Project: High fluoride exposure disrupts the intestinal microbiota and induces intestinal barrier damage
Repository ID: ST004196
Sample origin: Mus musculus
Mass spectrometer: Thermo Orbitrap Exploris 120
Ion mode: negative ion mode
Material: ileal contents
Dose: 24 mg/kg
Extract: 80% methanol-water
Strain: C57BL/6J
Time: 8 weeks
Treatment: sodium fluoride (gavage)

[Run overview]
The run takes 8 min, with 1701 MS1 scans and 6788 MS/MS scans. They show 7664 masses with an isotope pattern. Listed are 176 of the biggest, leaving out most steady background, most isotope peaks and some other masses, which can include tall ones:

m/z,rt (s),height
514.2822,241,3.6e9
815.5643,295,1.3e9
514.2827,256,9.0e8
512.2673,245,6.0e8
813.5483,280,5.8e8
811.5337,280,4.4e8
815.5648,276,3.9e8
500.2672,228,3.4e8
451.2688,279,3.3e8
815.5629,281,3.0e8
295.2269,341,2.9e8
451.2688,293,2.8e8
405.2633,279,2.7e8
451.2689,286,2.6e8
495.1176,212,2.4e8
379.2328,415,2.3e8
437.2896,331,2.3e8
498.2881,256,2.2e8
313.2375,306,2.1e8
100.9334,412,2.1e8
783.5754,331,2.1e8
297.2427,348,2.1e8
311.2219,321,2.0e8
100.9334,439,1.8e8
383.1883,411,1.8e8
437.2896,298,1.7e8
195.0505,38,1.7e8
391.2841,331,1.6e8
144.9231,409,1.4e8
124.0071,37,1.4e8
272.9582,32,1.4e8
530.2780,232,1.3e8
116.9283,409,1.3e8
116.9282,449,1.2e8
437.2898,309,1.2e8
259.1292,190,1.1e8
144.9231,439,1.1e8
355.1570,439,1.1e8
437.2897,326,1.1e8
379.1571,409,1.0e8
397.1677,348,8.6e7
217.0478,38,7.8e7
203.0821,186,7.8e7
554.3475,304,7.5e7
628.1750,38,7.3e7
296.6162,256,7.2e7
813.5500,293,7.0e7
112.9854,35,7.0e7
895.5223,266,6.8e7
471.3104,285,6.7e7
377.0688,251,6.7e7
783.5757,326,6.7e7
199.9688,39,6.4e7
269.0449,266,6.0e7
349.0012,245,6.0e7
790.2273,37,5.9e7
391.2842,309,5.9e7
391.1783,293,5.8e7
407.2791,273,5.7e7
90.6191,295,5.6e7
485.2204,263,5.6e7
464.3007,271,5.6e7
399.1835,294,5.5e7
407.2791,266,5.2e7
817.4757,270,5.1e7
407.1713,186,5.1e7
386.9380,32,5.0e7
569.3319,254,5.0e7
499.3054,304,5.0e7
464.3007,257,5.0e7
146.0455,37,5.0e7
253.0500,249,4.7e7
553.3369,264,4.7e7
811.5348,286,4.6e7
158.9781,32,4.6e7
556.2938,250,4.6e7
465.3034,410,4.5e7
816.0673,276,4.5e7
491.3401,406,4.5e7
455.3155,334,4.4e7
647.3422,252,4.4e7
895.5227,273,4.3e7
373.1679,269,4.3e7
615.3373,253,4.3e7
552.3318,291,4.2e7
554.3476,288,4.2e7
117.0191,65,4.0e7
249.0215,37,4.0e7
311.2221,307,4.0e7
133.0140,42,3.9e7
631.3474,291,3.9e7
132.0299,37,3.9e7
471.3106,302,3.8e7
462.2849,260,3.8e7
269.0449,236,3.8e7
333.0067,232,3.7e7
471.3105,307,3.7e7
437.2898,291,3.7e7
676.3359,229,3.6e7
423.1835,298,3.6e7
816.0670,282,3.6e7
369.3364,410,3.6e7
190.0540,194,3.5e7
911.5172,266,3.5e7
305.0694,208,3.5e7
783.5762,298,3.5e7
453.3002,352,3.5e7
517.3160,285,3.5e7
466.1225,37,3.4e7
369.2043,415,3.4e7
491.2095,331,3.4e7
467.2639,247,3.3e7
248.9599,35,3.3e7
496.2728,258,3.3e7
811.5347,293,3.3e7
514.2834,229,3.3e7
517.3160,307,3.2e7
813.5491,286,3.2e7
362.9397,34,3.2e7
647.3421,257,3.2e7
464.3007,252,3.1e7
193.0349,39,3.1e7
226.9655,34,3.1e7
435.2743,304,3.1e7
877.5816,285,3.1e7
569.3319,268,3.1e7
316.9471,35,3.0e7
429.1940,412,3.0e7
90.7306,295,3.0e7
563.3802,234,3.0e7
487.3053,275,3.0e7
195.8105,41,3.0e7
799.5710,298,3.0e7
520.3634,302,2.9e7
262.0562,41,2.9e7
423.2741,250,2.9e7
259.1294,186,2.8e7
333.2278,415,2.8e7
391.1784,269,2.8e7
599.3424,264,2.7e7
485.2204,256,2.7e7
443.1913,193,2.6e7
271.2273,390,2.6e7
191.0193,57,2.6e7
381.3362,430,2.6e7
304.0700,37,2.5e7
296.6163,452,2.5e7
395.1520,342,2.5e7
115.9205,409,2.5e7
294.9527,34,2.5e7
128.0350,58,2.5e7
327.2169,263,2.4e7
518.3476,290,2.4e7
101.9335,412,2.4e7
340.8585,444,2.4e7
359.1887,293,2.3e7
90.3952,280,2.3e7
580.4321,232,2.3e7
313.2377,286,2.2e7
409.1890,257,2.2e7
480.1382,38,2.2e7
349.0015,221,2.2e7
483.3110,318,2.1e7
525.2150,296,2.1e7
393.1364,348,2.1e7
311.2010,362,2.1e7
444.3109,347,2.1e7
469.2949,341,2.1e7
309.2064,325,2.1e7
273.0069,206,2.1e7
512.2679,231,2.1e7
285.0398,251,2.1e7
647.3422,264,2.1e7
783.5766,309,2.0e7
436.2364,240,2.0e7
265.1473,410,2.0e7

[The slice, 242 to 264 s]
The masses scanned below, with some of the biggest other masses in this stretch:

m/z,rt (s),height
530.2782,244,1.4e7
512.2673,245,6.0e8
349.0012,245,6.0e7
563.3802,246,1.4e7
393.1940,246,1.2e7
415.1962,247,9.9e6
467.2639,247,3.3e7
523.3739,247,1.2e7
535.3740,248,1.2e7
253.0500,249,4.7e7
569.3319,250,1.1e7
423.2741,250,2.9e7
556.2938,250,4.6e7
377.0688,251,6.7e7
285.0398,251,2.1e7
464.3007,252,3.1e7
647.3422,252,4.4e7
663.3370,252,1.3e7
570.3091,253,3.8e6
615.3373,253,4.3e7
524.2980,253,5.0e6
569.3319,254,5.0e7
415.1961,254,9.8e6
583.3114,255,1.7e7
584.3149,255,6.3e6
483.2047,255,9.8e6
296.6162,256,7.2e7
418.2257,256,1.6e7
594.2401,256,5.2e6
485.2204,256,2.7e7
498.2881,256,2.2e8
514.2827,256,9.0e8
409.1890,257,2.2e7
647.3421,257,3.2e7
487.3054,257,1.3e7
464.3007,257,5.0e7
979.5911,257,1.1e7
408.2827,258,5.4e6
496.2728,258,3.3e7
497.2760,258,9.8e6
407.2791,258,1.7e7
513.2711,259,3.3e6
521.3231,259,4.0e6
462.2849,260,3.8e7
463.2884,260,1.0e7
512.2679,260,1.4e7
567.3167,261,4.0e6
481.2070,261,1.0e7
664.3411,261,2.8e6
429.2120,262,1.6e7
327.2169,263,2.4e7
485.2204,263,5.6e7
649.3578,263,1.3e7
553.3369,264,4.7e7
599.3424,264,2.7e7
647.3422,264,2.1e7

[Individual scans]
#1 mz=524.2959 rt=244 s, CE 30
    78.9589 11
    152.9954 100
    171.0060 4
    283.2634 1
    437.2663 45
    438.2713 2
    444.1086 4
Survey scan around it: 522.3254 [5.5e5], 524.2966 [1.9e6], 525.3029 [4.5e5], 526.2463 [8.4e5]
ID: Tentatively the lipid LPS 18:0 (C24H48NO9P, [M-H]-). (p = 0.65).
Peak formulas, by exact mass: 437.2663 = C21H42O7P-; 152.9954 = C3H6O5P-; 78.9589 = O3P-

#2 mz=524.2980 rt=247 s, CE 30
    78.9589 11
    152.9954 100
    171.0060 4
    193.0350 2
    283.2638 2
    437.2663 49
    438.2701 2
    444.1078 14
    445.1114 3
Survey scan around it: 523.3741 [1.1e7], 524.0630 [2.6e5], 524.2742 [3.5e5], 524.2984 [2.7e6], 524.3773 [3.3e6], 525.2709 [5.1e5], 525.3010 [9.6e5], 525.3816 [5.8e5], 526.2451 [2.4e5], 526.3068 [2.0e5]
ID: Lipid LPS 18:0 (C24H48NO9P, [M-H]-), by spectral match.
Peak formulas, by exact mass: 437.2663 = C21H42O7P-; 283.2638 = C18H35O2-; 171.0060 = C3H8O6P-; 152.9954 = C3H6O5P-; 78.9589 = O3P-

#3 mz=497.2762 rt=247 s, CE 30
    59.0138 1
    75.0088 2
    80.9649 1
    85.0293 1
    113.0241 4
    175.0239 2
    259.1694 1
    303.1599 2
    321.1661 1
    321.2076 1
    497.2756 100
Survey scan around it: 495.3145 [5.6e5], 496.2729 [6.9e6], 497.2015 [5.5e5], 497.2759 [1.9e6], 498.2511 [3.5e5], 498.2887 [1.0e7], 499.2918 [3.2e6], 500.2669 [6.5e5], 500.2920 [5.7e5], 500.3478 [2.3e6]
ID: Small ions: 113.0241 C5H5O3-, 85.0293 C4H5O2-, 75.0088 C2H3O3-, 59.0138 C2H3O2-.

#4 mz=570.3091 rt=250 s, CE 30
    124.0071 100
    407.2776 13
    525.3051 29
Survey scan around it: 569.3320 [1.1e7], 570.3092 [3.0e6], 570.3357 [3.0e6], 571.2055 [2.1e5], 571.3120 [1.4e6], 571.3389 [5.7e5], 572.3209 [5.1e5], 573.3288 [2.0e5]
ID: Tentative composition C29H48NO8S-. A better scan would help confirm this. (p = 0.88) The spectrum may be mixed.
Peak formulas, by exact mass: 407.2776 = C28H39S-; 124.0071 = C2H6NO3S-

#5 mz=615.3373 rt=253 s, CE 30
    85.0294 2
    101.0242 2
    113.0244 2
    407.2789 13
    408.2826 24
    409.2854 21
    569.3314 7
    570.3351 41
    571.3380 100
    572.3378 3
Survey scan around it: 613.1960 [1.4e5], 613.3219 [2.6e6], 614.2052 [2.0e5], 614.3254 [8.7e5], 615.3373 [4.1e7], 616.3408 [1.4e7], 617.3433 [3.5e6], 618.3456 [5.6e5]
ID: Tentative composition C31H51O12-. Another ion of the same compound would help confirm this. Much of the strong signal is not assigned to this ion.

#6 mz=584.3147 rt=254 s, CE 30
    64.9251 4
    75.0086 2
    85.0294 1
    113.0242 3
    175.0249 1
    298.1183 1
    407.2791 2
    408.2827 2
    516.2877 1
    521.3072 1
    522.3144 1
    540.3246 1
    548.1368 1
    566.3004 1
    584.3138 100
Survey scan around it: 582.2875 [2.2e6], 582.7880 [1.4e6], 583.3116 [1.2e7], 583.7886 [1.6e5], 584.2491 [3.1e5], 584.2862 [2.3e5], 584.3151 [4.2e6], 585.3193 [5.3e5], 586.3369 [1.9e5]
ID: Composition C30H47O11-; not identified further. The selected precursor is its M+1 isotope peak.

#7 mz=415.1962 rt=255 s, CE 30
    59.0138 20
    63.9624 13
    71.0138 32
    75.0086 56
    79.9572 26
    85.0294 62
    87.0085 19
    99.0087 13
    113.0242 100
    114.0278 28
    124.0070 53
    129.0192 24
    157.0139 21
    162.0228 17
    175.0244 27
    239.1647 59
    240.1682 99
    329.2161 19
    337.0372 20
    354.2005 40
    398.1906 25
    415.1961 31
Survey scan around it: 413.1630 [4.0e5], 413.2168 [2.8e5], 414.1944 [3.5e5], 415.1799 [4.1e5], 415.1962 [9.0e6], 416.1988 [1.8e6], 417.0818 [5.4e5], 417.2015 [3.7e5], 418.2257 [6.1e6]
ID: C20H31O9-; most likely C20H32O9 as [M-H]-. No structure assigned. (p = 0.89).
Peak formulas, by exact mass: 415.1961 = C20H31O9- precursor; 239.1647 = C14H23O3-; 175.0244 = C6H7O6-; 157.0139 = C6H5O5-; 129.0192 = C5H5O4-; 113.0242 = C5H5O3-; 99.0087 = C4H3O3-; 87.0085 = C3H3O3-; 85.0294 = C4H5O2-; 75.0086 = C2H3O3-; 71.0138 = C3H3O2-; 59.0138 = C2H3O2-

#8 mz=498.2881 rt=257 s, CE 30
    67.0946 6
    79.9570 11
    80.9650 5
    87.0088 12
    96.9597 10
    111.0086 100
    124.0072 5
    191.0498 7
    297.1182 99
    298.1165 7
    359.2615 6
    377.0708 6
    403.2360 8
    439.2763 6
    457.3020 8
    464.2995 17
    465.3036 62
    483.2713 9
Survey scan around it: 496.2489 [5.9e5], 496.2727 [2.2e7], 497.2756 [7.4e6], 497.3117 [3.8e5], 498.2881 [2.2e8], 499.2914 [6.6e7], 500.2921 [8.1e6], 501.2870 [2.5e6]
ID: Tentative composition C26H44NO6S-.

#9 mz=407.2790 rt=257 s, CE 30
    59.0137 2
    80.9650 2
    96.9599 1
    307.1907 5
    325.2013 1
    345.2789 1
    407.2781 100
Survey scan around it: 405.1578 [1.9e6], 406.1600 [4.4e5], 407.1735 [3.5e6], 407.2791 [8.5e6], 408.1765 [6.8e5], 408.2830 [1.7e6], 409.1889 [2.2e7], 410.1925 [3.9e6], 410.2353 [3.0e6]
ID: Tentative composition C24H39O5-. (p = 0.78).
Peak formulas, by exact mass: 407.2781 = C24H39O5- precursor; 345.2789 = C23H37O2-; 325.2013 = C18H29O5-; 307.1907 = C18H27O4-; 59.0137 = C2H3O2-

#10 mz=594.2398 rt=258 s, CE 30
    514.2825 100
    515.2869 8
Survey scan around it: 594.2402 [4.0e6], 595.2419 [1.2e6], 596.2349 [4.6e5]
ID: C26H44NO10S2-; most likely C26H45NO10S2 as [M-H]-. No structure assigned. (p = 0.89). Likely class: Steroids and steroid derivatives.
Candidates for C26H45NO10S2 [M-H]-, with the chance of each: CC(CCC(=O)NCCS(=O)(=O)O)C1CCC2C3C(OS(=O)(=O)O)CC4CC(O)CCC4(C)C3CC(O)C12C: 12%; CC(CCC(=O)NCCS(=O)(=O)O)C1CCC2C3C(OS(=O)(=O)O)C(O)C4CC(O)CCC4(C)C3CCC12C: 10%; 3-Sulfocholyltaurine, CC(CCC(=O)NCCS(=O)(=O)O)C1CCC2C3C(O)CC4CC(OS(=O)(=O)O)CCC4(C)C3CC(O)C12C: 10%; not listed: 68%
Peak formulas, by exact mass: 514.2825 = C26H44NO7S-

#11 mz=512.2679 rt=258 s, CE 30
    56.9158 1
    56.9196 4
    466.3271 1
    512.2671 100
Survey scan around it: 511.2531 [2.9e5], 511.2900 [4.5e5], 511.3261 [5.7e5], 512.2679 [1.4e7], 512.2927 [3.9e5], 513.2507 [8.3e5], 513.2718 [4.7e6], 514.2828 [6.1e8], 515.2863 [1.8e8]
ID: Tentative composition C26H42NO7S-. Another ion of the same compound would help confirm this.

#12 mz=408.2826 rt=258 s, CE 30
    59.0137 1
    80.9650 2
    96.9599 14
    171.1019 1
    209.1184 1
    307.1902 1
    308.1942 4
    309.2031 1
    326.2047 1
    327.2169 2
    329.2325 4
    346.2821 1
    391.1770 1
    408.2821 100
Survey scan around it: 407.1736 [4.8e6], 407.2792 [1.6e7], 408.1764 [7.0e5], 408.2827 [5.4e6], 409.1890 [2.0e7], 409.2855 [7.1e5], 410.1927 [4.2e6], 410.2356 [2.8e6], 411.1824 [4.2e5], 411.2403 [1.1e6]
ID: Composition C24H39O5-; not identified further. The selected precursor is its M+1 isotope peak.

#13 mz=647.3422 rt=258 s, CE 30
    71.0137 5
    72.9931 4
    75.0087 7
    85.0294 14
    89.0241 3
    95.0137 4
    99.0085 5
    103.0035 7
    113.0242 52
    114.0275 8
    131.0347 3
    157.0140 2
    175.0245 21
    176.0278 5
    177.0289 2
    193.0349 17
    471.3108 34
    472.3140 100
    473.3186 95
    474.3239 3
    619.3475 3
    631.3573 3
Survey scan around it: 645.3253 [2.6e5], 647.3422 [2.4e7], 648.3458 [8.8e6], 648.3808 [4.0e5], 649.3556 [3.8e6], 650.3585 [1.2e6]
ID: Composition C35H51O11-; not identified further. Much of the strong signal is not assigned to this ion.

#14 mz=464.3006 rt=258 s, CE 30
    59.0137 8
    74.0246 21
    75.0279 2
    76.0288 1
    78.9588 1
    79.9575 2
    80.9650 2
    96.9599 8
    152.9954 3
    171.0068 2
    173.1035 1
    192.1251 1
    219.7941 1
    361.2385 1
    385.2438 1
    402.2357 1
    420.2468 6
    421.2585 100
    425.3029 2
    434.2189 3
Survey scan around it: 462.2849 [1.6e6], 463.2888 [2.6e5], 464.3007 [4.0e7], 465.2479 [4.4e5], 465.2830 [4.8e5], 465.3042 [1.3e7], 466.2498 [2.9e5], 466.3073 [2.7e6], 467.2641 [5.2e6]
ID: Comes out with scan 8, whose fragments include this mass, so it may be a piece formed before the scan. Going by this scan only: [M-H]- of C26H43NO6; a weak lead is glycocholic acid, CC(CCC(=O)NCC(=O)O)C1CCC2C3C(O)CC4CC(O)CCC4(C)C3CC(O)C12C or something close to it. (p = 0.64). Likely class: Steroids and steroid derivatives.
Peak formulas, by exact mass: 421.2585 = C24H37O6-; 74.0246 = C2H4NO2-; 59.0137 = C2H3O2-

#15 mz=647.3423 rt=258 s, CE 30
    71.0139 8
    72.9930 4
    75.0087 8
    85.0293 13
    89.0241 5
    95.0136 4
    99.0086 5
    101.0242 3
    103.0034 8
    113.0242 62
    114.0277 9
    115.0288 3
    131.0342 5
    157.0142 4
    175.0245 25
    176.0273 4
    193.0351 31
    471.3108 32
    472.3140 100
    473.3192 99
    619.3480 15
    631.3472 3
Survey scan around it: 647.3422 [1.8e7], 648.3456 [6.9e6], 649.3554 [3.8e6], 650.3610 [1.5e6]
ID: C35H51O11-; most likely C35H52O11 as [M-H]-. No structure assigned. Much of the strong signal is not assigned to this ion.

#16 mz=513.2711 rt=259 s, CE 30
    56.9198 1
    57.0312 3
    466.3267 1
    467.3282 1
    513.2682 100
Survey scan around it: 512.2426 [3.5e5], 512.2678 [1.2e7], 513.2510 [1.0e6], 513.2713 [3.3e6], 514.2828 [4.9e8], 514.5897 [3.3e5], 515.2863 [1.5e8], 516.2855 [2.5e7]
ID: Tentative composition C26H41O10-. Another ion of the same compound would help confirm this.

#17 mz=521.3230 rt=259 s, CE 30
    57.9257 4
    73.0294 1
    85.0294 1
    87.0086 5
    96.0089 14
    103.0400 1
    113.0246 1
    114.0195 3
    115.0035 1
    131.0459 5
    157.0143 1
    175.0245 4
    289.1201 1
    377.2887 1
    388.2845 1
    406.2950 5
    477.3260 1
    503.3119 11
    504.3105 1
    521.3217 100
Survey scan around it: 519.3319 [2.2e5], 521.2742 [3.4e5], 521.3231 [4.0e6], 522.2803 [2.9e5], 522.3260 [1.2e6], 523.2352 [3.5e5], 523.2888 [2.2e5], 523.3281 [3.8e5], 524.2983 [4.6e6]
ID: [M-H]- of C28H46N2O7; probably Asn-CA, CC(CCC(=O)NC(CC(N)=O)C(=O)O)C1CCC2C3C(O)CC4CC(O)CCC4(C)C3CC(O)C12C or a near isomer. (p = 0.80). Likely class: Steroids and steroid derivatives.
Peak formulas, by exact mass: 521.3217 = C28H45N2O7- precursor; 503.3119 = C28H43N2O6-; 406.2950 = C24H40NO4-; 388.2845 = C24H38NO3-; 175.0245 = C6H7O6-; 157.0143 = C6H5O5-; 131.0459 = C4H7N2O3-; 115.0035 = C4H3O4-; 114.0195 = C4H4NO3-; 113.0246 = C5H5O3-; 103.0400 = C4H7O3-; 96.0089 = C4H2NO2-; 87.0086 = C3H3O3-; 85.0294 = C4H5O2-; 73.0294 = C3H5O2-

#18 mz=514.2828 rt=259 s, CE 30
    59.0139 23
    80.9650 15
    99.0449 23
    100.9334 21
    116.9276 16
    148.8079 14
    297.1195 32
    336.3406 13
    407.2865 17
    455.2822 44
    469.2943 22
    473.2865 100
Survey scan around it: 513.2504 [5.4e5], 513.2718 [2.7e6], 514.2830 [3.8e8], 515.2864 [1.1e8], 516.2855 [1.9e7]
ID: Tentative composition C26H44NO7S-. Possibly formed in the source. Much of the strong signal is not assigned to this ion.

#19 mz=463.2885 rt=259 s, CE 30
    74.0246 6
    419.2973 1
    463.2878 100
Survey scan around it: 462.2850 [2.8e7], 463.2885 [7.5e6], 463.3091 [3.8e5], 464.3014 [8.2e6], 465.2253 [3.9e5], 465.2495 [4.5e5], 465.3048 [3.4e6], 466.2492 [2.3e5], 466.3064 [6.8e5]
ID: C26H40NO6-; most likely C26H41NO6 as [M-H]-. No structure assigned. (p = 0.82) Likely class: Steroids and steroid derivatives. The selected precursor is its M+1 isotope peak.

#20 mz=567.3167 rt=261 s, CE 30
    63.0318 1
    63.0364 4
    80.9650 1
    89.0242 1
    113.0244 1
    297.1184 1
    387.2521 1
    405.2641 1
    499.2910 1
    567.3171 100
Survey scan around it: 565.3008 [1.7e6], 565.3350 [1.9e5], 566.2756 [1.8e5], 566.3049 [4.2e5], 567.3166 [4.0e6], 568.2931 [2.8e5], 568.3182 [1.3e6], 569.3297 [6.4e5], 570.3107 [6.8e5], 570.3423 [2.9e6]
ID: Tentative composition C30H47O10-.

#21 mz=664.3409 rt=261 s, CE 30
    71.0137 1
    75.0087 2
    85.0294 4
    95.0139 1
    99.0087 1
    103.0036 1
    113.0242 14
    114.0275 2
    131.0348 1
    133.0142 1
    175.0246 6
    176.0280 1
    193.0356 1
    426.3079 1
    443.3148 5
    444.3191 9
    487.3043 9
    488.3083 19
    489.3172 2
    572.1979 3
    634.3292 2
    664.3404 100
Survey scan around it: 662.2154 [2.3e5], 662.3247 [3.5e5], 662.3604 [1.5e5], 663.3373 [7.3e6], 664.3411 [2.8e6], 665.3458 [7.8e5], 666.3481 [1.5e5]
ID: C35H51O12-; most likely C35H52O12 as [M-H]-. No structure assigned. The selected precursor is its M+1 isotope peak. (p = 0.88)

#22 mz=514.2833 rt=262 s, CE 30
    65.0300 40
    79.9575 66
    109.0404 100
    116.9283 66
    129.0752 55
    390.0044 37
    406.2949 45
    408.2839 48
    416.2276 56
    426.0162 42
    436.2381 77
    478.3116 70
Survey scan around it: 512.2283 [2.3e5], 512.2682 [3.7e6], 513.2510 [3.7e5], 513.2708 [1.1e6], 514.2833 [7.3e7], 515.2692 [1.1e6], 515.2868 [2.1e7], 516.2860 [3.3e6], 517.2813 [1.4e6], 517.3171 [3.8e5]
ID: Tentative composition C26H44NO7S-. A better scan would help confirm this. Much of the strong signal is not assigned to this ion.

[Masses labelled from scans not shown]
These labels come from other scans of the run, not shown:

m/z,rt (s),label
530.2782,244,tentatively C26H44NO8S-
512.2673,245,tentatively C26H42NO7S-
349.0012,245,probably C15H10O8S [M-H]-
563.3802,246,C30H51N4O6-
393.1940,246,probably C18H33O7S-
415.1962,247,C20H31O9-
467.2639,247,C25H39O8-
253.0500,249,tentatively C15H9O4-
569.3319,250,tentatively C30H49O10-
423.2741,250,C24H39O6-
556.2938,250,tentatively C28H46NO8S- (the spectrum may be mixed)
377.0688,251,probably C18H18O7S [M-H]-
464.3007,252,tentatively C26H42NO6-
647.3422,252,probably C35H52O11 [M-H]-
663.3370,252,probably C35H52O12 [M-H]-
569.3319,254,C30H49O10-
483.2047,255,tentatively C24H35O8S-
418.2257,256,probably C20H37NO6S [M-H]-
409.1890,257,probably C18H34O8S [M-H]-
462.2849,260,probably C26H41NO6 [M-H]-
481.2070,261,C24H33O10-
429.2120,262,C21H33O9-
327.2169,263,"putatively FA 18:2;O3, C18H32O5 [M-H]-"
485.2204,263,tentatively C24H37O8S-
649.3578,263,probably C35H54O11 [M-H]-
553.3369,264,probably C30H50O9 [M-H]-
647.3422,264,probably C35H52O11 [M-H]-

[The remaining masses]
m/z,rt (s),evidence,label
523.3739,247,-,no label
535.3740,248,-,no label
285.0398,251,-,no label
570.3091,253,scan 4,tentatively C29H48NO8S- (the spectrum may be mixed)
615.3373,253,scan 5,tentatively C31H51O12- (the spectrum may be mixed)
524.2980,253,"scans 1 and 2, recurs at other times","putatively LPS 18:0, C24H48NO9P [M-H]- (perhaps background, or a peak's tail)"
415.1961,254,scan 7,probably C20H32O9 [M-H]-
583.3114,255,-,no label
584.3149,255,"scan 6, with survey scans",probably an isotope peak of 583.3114
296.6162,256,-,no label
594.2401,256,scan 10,probably C26H45NO10S2 [M-H]-
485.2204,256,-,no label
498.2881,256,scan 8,tentatively C26H44NO6S-
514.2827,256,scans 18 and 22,tentatively C26H44NO7S- (the spectrum may be mixed)
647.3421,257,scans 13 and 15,probably C35H52O11 [M-H]- (the spectrum may be mixed)
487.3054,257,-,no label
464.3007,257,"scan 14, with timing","tentatively glycocholic acid or an isomer, C26H43NO6 [M-H]-, though it may just be an in-source fragment of the molecule that gives 498.2881 (tentatively C26H44NO6S-)"
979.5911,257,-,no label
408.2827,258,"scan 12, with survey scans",probably an isotope peak of 407.2791
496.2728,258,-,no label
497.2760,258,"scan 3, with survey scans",probably an isotope peak of 496.2728
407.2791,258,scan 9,tentatively C24H39O5-
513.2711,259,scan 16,tentatively C26H41O10-
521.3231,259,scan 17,"likely Asn-CA or an isomer, C28H46N2O7 [M-H]-"
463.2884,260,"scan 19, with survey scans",probably an isotope peak of 462.2849
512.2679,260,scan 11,tentatively C26H42NO7S-
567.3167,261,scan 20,tentatively C30H47O10-
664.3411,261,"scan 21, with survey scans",probably an isotope peak of 663.3372
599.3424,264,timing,probably [M+HCOO]- of the molecule that gives 553.3369 (C30H50O9)

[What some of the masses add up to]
- At 264 s, 2 masses probably come from one molecule, C30H50O9: 553.3369 [M-H]- and 599.3424 [M+HCOO]-.